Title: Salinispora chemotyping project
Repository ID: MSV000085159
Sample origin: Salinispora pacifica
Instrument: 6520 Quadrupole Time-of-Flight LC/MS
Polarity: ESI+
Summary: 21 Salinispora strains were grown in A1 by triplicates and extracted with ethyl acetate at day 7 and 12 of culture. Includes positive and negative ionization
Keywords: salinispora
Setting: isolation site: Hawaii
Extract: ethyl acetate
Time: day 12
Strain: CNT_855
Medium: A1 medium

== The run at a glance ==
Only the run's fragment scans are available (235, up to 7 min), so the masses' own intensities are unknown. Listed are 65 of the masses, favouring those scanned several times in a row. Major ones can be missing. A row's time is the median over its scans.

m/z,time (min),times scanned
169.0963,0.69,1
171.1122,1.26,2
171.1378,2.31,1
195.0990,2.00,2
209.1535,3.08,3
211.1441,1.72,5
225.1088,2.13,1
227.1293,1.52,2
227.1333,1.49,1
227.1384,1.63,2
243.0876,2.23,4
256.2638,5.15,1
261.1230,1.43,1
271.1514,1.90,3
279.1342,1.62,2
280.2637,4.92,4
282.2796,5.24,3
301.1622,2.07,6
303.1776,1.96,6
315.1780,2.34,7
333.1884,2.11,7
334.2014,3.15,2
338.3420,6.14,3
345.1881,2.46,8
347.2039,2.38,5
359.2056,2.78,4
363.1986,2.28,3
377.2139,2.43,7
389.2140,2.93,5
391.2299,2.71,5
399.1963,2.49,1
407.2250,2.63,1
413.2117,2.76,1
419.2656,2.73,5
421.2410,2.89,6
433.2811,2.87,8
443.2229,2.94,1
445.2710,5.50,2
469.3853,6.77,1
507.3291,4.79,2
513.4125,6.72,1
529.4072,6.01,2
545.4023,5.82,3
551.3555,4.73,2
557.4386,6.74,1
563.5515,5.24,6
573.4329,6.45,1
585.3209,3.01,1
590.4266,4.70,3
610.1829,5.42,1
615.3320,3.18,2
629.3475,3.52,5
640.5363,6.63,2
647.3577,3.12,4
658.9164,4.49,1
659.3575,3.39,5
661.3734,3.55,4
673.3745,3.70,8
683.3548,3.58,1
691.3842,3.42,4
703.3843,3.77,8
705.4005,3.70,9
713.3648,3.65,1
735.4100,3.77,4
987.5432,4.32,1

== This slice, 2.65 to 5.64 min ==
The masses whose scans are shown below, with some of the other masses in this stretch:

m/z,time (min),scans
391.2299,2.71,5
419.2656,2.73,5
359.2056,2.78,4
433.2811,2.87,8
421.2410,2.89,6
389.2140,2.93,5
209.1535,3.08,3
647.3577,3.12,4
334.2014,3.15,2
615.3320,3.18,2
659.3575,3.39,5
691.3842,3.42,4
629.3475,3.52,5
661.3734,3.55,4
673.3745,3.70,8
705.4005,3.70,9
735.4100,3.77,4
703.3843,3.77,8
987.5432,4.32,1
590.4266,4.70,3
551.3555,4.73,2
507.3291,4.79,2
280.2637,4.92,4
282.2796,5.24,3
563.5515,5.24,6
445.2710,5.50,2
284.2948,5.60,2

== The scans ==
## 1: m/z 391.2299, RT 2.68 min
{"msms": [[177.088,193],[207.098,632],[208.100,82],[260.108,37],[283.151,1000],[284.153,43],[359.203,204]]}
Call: Hexa(methoxymethyl)melamine, COCN(COC)c1nc(N(COC)COC)nc(N(COC)COC)n1; C15H30N6O6, [M+H]+. No standard was run. Likely class: Organonitrogen compounds.
Fragment ions:
m/z 283.151 C13H21N3O4+•
m/z 359.203 C14H27N6O5+ (CH4O lost)
Candidates for C15H30N6O6 [M+H]+, with the chance of each:
Hexa(methoxymethyl)melamine, COCN(COC)c1nc(N(COC)COC)nc(N(COC)COC)n1 (0.95)
something else (0.05)

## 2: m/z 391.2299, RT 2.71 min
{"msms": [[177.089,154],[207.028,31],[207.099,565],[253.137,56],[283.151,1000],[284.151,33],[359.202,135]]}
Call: Putatively Hexa(methoxymethyl)melamine (C15H30N6O6, [M+H]+): COCN(COC)c1nc(N(COC)COC)nc(N(COC)COC)n1. (Organic nitrogen compounds > Organonitrogen compounds).
Fragment ions:
m/z 177.089 C7H9N6+
m/z 283.151 C13H21N3O4+•
m/z 359.202 C14H27N6O5+ (CH4O lost)

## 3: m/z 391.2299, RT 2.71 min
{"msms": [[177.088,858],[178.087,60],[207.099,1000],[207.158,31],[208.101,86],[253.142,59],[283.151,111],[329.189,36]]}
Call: Hexa(methoxymethyl)melamine, C15H30N6O6, [M+H]+, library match (level 2). SMILES COCN(COC)c1nc(N(COC)COC)nc(N(COC)COC)n1. Class: Organic nitrogen compounds / Organonitrogen compounds.
Fragment ions:
m/z 177.088 C7H9N6+
m/z 207.099 C8H11N6O+
m/z 283.151 C13H21N3O4+•

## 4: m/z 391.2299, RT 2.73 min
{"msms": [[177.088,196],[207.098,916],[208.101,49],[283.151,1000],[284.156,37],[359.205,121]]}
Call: Neutral formula C15H30N6O6 ([M+H]+); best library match Hexa(methoxymethyl)melamine, SMILES COCN(COC)c1nc(N(COC)COC)nc(N(COC)COC)n1. Belongs to Organonitrogen compounds.
Fragment ions:
m/z 283.151 C13H21N3O4+•
m/z 359.205 C14H27N6O5+ (CH4O lost)

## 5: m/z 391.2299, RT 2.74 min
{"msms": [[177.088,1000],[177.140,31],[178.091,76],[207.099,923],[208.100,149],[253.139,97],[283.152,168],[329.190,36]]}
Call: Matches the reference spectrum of Hexa(methoxymethyl)melamine. Formula C15H30N6O6, ion [M+H]+, structure COCN(COC)c1nc(N(COC)COC)nc(N(COC)COC)n1. Belongs to Organonitrogen compounds.
Fragment ions:
m/z 177.088 C7H9N6+
m/z 253.139 C9H21N2O6+ (C6H10N4 lost)
m/z 283.152 C13H21N3O4+•
m/z 329.190 C13H25N6O4+ (C2H6O2 lost)

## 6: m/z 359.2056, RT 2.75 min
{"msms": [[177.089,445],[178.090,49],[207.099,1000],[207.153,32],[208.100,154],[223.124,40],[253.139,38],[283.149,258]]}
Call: Composition C14H27N6O5+; not identified further. Likely class: Organonitrogen compounds.
Fragment ions:
m/z 207.099 C10H13N3O2+•
m/z 283.149 C11H19N6O3+ (C3H8O2 lost)

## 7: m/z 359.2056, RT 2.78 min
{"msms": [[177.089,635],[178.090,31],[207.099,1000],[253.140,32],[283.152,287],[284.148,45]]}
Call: Composition C14H27N6O5+; not identified further. Likely class: Organonitrogen compounds.
Fragment ions:
m/z 177.089 C7H9N6+
m/z 207.099 C7H15N2O5+ (C7H12N4 lost)
m/z 283.152 C11H19N6O3+ (C3H8O2 lost)

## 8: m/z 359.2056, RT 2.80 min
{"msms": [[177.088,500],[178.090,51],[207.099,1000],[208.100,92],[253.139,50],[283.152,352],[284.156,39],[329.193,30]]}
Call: Composition C14H27N6O5+; not identified further. Likely class: Organonitrogen compounds.
Fragment ions:
m/z 207.099 C10H13N3O2+•
m/z 253.139 C10H17N6O2+ (C4H10O3 lost)
m/z 283.152 C11H19N6O3+ (C3H8O2 lost)

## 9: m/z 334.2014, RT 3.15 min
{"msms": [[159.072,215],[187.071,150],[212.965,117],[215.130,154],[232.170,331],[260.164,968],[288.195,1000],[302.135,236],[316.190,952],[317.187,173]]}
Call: Ion C19H28NO4+, likely [M+H]+ of C19H27NO4; structure open.
Fragment ions:
m/z 215.130 C14H17NO+•
m/z 232.170 C15H22NO+ (C4H6O3 lost)
m/z 260.164 C16H22NO2+ (C3H6O2 lost)
m/z 288.195 C18H26NO2+ (CH2O2 lost)
m/z 316.190 C19H26NO3+ (H2O lost)
Candidates for C19H27NO4 [M+H]+, with the chance of each:
Drotebanol, COc1ccc2c(c1OC)C13CCN(C)C(C2)C1(O)CCC(O)C3 (0.14)
something else (0.86)

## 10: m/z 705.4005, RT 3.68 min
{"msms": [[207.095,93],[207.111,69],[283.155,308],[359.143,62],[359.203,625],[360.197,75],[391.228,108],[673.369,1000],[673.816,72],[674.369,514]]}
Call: Formula C44H50F2N4O2 ([M+H]+), rings plus double bonds: 21. No structure assigned.
Fragment ions:
m/z 207.095 C8H13F2N2O2+
m/z 207.111 C11H15N2O2+
m/z 359.203 C20H25F2N4+
m/z 360.197 C24H26NO2+
m/z 673.369 C43H47F2N4O+ (CH4O lost)

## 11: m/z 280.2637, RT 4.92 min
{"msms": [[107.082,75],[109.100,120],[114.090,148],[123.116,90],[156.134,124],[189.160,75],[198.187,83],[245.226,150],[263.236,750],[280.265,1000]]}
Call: Composition C18H34NO+; not identified further. Likely class: Fatty Acyls.
Fragment ions:
m/z 123.116 C9H15+ (C9H19NO lost)
m/z 245.226 C18H29+ (H2O + NH3 lost)
m/z 263.236 C18H31O+ (NH3 lost)
m/z 280.265 precursor

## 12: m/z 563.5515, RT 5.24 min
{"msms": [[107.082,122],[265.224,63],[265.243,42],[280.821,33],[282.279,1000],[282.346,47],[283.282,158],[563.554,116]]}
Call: Composition C36H71N2O2+; not identified further. Likely class: Fatty Acyls.
Fragment ions:
m/z 107.082 C3H11N2O2+
m/z 282.279 C18H36NO+
m/z 563.554 precursor

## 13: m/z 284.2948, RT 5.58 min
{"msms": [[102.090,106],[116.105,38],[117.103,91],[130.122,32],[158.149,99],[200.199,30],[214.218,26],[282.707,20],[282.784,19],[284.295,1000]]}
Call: Ion C18H38NO+, likely [M+H]+ of C18H37NO; structure open.

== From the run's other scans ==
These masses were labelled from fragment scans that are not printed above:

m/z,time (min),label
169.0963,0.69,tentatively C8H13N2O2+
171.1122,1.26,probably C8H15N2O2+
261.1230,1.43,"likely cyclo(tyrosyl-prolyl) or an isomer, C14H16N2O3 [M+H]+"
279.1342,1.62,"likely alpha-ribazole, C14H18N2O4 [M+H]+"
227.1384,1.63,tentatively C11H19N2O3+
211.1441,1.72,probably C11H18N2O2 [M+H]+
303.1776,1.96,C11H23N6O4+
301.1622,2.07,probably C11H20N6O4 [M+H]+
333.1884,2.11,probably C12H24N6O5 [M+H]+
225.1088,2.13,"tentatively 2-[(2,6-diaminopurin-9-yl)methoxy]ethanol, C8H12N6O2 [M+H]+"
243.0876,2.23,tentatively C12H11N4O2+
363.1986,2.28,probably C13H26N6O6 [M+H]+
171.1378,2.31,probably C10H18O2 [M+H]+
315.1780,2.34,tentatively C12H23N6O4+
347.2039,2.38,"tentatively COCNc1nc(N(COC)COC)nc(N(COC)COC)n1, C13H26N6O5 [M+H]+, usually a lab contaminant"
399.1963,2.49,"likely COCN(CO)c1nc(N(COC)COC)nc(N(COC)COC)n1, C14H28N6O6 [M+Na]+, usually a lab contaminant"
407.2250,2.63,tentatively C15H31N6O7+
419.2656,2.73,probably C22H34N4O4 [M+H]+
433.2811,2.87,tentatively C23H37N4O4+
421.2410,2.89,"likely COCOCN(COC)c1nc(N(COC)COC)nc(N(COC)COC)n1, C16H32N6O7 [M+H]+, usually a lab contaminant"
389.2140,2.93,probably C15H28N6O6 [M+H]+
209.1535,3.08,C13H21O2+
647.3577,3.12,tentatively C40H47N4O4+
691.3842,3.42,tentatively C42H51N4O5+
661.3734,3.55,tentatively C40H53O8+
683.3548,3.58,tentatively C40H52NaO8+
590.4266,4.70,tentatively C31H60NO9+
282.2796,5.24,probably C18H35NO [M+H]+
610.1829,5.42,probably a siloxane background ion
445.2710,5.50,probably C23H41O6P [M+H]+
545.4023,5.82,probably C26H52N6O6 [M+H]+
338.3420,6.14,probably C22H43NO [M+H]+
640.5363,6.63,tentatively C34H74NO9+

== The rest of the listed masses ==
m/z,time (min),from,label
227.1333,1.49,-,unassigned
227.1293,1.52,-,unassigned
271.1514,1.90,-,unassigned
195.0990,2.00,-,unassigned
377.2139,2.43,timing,"probably [M+H]+ of the molecule that gives 399.1963 (likely COCN(CO)c1nc(N(COC)COC)nc(N(COC)COC)n1), usually a lab contaminant"
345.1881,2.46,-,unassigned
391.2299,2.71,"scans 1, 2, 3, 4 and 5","Hexa(methoxymethyl)melamine, C15H30N6O6 [M+H]+, usually a lab contaminant"
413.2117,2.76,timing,"probably [M+Na]+ of the molecule that gives 391.2299 (Hexa(methoxymethyl)melamine), usually a lab contaminant"
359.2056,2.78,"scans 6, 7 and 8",C14H27N6O5+
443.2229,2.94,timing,"probably [M+Na]+ of the molecule that gives 421.2410 (likely COCOCN(COC)c1nc(N(COC)COC)nc(N(COC)COC)n1), usually a lab contaminant"
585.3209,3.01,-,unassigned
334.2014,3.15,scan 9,probably C19H27NO4 [M+H]+
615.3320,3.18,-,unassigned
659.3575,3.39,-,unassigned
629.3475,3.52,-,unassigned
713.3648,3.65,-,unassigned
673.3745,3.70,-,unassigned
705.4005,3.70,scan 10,probably C44H50F2N4O2 [M+H]+
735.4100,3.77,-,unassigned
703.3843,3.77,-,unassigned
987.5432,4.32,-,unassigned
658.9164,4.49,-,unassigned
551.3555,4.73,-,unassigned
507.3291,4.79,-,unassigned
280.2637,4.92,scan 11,C18H34NO+
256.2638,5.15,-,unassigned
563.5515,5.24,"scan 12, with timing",probably [2M+H]+ of the molecule that gives 282.2796 (C18H35NO)
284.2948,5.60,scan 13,probably C18H37NO [M+H]+
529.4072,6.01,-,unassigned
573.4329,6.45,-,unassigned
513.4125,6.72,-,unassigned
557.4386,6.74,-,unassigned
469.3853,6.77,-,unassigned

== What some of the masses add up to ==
- At 2.49 min, 2 masses probably come from one molecule, likely COCN(CO)c1nc(N(COC)COC)nc(N(COC)COC)n1 (C14H28N6O6), usually a lab contaminant: 399.1963 [M+Na]+ and 377.2139 [M+H]+.
- At 2.71 min, 2 masses probably come from one molecule, Hexa(methoxymethyl)melamine (C15H30N6O6), usually a lab contaminant: 391.2299 [M+H]+ and 413.2117 [M+Na]+.
- At 2.89 min, 2 masses probably come from one molecule, likely COCOCN(COC)c1nc(N(COC)COC)nc(N(COC)COC)n1 (C16H32N6O7), usually a lab contaminant: 421.2410 [M+H]+ and 443.2229 [M+Na]+.
- At 5.24 min, 2 masses probably come from one molecule, C18H35NO: 282.2796 [M+H]+ and 563.5515 [2M+H]+.